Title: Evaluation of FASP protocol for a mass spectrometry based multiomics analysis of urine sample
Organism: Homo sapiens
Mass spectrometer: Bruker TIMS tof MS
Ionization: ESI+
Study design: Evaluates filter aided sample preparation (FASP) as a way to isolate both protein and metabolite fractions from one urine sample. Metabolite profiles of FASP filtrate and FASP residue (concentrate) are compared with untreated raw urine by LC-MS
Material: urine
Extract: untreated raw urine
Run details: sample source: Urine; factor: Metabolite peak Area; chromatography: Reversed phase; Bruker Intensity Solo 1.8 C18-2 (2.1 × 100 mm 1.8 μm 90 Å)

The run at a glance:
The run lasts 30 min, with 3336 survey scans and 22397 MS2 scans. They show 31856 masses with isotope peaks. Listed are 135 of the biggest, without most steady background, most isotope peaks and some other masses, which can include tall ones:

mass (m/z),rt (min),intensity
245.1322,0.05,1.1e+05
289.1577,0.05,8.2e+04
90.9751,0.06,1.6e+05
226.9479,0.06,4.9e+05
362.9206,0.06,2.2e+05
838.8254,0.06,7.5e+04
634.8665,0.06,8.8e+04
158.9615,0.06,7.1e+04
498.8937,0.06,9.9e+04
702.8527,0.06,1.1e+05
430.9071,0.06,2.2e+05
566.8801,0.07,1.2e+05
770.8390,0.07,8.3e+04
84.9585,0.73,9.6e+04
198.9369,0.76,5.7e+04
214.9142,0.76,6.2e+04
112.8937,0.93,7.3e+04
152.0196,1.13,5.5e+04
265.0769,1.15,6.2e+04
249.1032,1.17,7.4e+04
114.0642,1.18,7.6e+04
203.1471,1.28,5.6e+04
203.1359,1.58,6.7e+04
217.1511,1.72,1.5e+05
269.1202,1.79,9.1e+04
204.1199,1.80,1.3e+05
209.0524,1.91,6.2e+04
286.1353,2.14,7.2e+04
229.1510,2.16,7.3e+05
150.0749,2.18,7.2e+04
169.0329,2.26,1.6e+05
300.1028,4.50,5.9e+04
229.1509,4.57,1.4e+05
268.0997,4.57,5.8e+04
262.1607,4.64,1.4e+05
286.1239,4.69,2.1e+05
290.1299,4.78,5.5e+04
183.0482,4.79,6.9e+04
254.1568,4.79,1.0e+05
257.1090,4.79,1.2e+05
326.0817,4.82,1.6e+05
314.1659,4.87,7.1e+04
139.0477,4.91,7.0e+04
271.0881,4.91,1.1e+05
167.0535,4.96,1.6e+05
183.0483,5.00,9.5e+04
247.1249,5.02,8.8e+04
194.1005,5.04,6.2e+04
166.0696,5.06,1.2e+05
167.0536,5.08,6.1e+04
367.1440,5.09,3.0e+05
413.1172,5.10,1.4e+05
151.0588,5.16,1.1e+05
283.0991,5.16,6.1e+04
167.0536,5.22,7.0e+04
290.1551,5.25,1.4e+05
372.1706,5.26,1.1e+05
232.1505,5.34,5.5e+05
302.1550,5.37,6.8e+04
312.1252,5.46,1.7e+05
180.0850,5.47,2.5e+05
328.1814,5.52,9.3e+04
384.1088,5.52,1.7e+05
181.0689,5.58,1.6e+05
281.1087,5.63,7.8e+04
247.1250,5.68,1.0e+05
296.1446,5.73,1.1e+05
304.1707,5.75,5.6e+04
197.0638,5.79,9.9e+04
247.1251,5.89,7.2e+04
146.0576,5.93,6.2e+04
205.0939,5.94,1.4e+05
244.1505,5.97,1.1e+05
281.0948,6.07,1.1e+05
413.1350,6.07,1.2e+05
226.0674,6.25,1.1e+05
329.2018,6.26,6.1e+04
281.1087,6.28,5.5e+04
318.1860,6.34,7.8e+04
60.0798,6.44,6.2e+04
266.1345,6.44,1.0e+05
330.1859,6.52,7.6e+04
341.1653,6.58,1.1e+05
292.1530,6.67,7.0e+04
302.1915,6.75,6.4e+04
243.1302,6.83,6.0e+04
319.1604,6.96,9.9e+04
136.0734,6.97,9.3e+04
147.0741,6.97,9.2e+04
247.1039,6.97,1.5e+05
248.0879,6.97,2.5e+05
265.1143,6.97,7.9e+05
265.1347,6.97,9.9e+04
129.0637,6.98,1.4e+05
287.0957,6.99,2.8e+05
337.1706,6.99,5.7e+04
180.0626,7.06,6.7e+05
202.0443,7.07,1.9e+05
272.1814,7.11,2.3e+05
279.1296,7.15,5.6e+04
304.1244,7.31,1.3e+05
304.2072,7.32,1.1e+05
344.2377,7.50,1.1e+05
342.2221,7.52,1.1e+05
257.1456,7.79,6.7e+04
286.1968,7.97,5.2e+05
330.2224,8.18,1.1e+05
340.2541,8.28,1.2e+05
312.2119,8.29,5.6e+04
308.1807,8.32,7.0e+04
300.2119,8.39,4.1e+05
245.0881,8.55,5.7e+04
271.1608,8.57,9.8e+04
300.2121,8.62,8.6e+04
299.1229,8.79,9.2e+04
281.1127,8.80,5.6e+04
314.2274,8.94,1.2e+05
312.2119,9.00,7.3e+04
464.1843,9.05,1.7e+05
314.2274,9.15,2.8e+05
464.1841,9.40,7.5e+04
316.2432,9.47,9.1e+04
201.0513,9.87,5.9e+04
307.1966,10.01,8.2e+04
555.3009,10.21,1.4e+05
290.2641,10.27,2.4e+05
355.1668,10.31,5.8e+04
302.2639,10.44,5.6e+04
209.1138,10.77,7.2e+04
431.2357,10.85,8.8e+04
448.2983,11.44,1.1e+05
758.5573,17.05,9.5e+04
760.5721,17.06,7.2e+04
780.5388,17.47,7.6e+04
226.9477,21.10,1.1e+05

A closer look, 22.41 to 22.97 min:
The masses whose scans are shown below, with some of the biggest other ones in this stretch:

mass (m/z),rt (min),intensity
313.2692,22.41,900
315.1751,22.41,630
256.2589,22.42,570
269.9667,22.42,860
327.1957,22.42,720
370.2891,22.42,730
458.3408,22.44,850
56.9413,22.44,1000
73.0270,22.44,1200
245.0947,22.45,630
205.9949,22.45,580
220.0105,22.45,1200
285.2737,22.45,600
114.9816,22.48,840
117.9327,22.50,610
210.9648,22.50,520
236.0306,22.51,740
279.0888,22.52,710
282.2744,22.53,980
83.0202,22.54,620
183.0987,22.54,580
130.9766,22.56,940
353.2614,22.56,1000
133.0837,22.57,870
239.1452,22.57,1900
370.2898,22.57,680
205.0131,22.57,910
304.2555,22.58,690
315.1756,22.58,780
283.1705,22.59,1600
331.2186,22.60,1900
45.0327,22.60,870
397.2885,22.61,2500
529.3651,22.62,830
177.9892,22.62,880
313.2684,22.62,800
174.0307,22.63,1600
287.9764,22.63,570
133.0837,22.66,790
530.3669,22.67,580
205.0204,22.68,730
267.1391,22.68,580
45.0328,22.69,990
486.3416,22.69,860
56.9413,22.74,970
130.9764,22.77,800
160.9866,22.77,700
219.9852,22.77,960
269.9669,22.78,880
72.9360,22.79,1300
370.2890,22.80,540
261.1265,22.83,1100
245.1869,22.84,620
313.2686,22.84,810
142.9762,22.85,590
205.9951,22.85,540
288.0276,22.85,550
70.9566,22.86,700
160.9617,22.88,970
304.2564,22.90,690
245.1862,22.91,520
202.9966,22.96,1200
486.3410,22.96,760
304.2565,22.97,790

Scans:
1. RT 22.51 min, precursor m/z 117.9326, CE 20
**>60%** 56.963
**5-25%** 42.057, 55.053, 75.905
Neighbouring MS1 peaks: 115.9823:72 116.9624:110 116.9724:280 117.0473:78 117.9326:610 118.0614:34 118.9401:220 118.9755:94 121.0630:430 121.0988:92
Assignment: Likely inorganic or metal-containing ion. Confidence 0.65.

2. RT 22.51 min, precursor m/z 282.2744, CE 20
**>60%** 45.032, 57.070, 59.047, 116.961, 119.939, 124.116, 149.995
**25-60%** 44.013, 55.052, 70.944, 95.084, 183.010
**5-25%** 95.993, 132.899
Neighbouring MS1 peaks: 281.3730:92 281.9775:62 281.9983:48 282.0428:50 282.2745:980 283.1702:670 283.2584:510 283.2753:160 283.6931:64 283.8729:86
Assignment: Ion formula probably C18H36NO+. This scan alone may not settle the call. Some main peaks are unassigned, so the spectrum may be mixed.

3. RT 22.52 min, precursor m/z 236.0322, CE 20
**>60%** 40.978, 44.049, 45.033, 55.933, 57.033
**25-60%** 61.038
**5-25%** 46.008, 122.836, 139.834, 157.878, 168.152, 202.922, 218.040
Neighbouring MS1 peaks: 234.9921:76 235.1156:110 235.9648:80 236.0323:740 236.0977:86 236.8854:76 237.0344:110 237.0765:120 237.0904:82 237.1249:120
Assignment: By mass alone: 57.033 C3H5O+, 45.033 C2H5O+, 44.049 C2H6N+. No formula scored well. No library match.

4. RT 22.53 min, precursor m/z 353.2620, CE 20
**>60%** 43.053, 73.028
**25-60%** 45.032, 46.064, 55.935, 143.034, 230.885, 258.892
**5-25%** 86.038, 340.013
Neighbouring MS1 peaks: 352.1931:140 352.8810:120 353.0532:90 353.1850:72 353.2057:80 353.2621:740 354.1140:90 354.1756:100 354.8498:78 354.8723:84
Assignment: Ion formula probably C21H37O4+. This ion alone may not settle the call. Confidence 0.74.
Peaks:
143.034 C6H7O4+
73.028 C3H5O2+
45.032 C2H5O+
43.053 C3H7+

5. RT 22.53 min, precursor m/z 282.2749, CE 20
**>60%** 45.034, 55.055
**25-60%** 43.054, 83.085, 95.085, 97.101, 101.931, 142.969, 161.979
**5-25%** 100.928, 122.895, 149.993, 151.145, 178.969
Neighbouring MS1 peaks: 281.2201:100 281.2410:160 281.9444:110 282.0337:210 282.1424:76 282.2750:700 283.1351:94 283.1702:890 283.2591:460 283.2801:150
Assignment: Ion formula probably C18H36NO+. This scan alone may not settle the call. Confidence 0.71.
Peaks:
97.101 C7H13+ (loss of C11H23NO)
95.085 C7H11+ (loss of C11H25NO)
83.085 C6H11+ (loss of C12H25NO)
55.055 C4H7+
45.034 C2H5O+
43.054 C3H7+

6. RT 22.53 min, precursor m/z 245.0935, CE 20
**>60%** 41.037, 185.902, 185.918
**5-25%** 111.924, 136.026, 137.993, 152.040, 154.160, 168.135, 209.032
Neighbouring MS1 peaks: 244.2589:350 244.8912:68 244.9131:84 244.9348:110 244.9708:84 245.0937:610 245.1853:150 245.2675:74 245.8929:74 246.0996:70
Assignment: By mass alone: 41.037 C3H5+. No formula scored well. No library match. The spectrum may be mixed.

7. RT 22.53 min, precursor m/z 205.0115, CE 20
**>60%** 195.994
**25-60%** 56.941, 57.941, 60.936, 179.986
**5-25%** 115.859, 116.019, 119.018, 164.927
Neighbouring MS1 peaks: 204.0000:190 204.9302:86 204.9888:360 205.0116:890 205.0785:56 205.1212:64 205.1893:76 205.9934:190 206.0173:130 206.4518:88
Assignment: Likely inorganic or metal-containing ion. Confidence 0.65.

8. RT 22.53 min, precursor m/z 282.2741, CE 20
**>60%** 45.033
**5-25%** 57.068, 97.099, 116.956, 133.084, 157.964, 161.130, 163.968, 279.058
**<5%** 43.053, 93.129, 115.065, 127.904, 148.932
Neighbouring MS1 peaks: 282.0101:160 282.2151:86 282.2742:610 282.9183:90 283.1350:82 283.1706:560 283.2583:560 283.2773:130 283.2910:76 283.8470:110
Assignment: Ion formula probably C18H36NO+. This scan alone may not settle the call. Confidence 0.71.
Peaks:
97.099 C7H13+ (loss of C11H23NO)
57.068 C4H9+
45.033 C2H5O+
43.053 C3H7+

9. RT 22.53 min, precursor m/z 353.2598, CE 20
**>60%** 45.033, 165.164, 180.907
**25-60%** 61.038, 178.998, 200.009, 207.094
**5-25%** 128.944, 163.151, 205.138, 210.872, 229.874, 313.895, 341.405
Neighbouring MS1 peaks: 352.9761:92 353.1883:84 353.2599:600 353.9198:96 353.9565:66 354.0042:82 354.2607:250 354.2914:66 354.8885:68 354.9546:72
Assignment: By mass alone: 165.164 C12H21+, 45.033 C2H5O+. No formula scored well. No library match.

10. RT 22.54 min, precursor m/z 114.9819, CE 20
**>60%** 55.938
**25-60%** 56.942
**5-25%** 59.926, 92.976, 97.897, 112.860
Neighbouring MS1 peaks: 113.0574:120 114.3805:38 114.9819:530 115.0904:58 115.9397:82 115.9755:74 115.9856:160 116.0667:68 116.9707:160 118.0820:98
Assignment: Likely inorganic or metal-containing ion. Confidence 0.65.

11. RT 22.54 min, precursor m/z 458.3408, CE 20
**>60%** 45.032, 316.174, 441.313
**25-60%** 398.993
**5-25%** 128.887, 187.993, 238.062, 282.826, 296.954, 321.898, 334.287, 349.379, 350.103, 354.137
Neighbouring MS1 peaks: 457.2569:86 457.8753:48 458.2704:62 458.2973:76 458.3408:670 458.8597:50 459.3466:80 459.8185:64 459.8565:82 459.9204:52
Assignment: Neutral losses: NH3 to 441.313. By mass alone: 45.032 C2H5O+. No formula scored well. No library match.

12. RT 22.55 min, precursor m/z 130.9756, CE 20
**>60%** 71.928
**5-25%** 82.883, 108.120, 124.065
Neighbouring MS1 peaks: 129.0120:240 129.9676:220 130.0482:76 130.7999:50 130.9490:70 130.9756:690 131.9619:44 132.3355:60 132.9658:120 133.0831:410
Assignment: Likely inorganic or metal-containing ion. Confidence 0.65.

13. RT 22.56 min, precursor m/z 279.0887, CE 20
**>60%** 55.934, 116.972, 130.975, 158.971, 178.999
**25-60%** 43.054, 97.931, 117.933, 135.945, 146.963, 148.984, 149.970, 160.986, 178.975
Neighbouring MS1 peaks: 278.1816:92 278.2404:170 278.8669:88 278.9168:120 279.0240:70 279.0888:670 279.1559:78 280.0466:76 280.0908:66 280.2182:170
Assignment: By mass alone: 43.054 C3H7+. No formula scored well. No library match.

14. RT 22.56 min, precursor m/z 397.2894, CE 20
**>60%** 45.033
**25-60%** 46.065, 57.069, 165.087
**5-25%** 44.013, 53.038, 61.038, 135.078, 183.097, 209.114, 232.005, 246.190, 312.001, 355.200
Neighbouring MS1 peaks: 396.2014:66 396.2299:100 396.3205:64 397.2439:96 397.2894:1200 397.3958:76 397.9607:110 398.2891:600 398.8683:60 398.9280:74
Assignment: By mass alone: 57.069 C4H9+, 46.065 C2H8N+, 45.033 C2H5O+. No formula scored well. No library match.

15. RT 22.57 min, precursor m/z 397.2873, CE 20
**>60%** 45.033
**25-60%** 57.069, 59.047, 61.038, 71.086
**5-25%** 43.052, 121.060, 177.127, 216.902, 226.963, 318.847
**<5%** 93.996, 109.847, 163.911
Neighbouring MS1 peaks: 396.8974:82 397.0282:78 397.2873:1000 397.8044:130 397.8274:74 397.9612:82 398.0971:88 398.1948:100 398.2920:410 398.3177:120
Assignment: By mass alone: 71.086 C5H11+, 59.047 C3H7O+, 57.069 C4H9+, 45.033 C2H5O+, 43.052 C3H7+. No formula scored well. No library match.

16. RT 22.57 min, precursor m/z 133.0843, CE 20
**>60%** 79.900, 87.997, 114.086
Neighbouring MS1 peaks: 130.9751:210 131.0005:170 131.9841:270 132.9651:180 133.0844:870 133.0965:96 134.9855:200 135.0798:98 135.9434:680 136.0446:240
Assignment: Ion formula probably C6H13O3+. Some main peaks are unassigned, so the spectrum may be mixed.

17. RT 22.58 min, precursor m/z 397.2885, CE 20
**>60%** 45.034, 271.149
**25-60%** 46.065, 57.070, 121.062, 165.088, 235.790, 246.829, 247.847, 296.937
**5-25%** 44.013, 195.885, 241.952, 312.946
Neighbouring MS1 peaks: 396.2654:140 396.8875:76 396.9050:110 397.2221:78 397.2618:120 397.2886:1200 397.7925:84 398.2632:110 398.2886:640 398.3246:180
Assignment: By mass alone: 57.070 C4H9+, 46.065 C2H8N+, 45.034 C2H5O+. No formula scored well. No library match.

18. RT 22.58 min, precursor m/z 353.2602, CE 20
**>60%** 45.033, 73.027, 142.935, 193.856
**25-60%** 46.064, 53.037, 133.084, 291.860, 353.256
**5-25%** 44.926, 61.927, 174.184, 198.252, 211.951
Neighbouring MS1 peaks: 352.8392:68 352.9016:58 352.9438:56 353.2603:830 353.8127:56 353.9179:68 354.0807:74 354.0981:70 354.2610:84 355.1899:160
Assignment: By mass alone: 174.184 C10H24NO+, 73.027 C3H5O2+, 46.064 C2H8N+, 45.033 C2H5O+. No formula scored well. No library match.

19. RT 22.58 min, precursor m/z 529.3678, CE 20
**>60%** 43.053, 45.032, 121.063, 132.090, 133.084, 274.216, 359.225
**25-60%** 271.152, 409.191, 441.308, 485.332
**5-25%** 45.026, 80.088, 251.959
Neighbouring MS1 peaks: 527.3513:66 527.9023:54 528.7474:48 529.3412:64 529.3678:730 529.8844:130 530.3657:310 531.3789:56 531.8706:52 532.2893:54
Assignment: By mass alone: 45.032 C2H5O+, 43.053 C3H7+. No formula scored well. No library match.

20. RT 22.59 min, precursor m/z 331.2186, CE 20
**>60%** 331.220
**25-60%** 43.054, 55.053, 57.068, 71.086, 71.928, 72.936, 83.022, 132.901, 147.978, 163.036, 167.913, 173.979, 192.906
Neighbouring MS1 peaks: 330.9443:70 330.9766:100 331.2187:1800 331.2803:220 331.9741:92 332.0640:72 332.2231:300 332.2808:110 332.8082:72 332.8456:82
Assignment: By mass alone: 83.022 C3H3N2O+, 71.086 C5H11+, 55.053 C4H7+, 43.054 C3H7+. No formula scored well. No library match.

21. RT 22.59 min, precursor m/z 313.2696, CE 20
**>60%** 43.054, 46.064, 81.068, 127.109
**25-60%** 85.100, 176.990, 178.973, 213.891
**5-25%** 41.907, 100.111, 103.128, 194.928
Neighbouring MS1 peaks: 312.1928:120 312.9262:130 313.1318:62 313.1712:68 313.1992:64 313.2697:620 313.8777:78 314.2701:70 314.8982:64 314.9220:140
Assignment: Ion formula probably C19H37O3+. This scan alone may not settle the call. Some main peaks are unassigned, so the spectrum may be mixed.

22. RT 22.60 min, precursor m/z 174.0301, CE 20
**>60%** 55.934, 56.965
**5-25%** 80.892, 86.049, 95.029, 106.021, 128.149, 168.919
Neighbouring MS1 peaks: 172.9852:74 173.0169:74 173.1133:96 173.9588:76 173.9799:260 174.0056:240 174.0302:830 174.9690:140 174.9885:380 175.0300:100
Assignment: Ion formula probably C5H8N3O2S+. This scan alone may not settle the call. Some main peaks are unassigned, so the spectrum may be mixed.

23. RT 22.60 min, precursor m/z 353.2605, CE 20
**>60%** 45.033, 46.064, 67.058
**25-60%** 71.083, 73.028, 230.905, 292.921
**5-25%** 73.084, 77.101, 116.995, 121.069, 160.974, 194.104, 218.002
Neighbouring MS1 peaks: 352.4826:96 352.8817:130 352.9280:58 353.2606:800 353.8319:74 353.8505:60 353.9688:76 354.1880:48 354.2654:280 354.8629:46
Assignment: By mass alone: 73.028 C3H5O2+, 71.083 C5H11+, 46.064 C2H8N+, 45.033 C2H5O+. No formula scored well. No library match.

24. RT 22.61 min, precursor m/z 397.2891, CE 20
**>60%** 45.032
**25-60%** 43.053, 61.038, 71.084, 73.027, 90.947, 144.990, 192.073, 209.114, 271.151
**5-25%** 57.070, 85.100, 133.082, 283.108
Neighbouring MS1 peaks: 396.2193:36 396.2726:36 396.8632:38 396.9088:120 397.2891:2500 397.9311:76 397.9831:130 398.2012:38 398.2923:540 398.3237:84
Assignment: By mass alone: 85.100 C6H13+, 73.027 C3H5O2+, 71.084 C5H11+, 57.070 C4H9+, 45.032 C2H5O+, 43.053 C3H7+. No formula scored well. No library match.

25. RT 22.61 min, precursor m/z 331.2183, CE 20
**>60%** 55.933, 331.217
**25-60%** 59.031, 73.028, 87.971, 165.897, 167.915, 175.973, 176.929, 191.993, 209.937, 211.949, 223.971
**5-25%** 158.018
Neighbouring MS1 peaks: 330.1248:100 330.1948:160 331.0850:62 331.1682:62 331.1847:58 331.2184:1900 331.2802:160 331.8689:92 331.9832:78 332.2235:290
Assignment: By mass alone: 73.028 C3H5O2+. No formula scored well. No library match.

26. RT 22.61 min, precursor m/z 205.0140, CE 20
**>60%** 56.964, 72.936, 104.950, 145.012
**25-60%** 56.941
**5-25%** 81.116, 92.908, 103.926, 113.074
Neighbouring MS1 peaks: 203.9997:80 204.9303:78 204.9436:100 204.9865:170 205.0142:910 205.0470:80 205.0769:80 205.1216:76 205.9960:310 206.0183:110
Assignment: Likely inorganic or metal-containing ion. Confidence 0.65.

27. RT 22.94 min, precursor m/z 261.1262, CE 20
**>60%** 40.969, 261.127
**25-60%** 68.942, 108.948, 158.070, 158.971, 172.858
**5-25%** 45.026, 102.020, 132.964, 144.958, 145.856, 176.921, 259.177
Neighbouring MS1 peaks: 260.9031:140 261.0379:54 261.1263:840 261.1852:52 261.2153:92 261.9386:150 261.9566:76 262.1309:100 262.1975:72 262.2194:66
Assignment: Ion formula probably C10H22NaO6+. This ion alone may not settle the call. Some main peaks are unassigned, so the spectrum may be mixed.

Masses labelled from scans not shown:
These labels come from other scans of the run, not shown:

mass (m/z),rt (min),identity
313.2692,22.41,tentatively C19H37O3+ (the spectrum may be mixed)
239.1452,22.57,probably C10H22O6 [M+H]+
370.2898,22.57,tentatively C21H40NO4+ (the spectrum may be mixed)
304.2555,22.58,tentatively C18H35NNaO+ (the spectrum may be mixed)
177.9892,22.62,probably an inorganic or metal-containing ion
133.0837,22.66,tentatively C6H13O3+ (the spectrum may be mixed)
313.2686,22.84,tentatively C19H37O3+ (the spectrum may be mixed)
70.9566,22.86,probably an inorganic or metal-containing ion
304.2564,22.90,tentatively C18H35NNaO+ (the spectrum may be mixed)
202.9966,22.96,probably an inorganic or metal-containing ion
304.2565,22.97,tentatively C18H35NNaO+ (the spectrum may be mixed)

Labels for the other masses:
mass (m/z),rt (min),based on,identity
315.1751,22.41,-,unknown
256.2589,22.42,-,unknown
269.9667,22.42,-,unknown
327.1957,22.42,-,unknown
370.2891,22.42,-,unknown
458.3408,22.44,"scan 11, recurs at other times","unknown (perhaps background, or a peak's tail)"
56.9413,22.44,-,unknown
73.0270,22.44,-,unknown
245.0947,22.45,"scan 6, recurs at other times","unknown (perhaps background, or a peak's tail)"
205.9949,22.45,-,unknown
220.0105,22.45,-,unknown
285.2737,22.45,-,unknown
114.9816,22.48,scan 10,probably an inorganic or metal-containing ion
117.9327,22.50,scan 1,probably an inorganic or metal-containing ion
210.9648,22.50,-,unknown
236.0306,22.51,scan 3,unknown
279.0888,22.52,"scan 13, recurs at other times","unknown (perhaps background, or a peak's tail)"
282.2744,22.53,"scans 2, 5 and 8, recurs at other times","tentatively C18H36NO+ (the spectrum may be mixed) (perhaps background, or a peak's tail)"
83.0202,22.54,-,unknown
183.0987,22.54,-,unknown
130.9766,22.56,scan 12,probably an inorganic or metal-containing ion
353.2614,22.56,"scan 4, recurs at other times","tentatively C21H37O4+ (perhaps background, or a peak's tail)"
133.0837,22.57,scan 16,tentatively C6H13O3+ (the spectrum may be mixed)
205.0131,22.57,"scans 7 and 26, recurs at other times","probably an inorganic or metal-containing ion (perhaps background, or a peak's tail)"
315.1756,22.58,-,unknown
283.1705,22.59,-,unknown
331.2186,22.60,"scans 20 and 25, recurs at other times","unknown (perhaps background, or a peak's tail)"
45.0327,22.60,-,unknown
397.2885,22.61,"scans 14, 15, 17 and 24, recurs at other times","unknown (perhaps background, or a peak's tail)"
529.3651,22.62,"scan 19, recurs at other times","unknown (perhaps background, or a peak's tail)"
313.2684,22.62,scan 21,tentatively C19H37O3+ (the spectrum may be mixed)
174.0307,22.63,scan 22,tentatively C5H8N3O2S+ (the spectrum may be mixed)
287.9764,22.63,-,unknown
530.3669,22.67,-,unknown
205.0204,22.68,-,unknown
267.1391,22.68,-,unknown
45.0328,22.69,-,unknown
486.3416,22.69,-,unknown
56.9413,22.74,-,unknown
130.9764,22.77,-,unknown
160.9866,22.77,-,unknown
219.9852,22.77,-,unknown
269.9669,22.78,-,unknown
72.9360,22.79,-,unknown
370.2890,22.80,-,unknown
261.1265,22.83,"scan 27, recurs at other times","tentatively C10H22NaO6+ (the spectrum may be mixed) (perhaps background, or a peak's tail)"
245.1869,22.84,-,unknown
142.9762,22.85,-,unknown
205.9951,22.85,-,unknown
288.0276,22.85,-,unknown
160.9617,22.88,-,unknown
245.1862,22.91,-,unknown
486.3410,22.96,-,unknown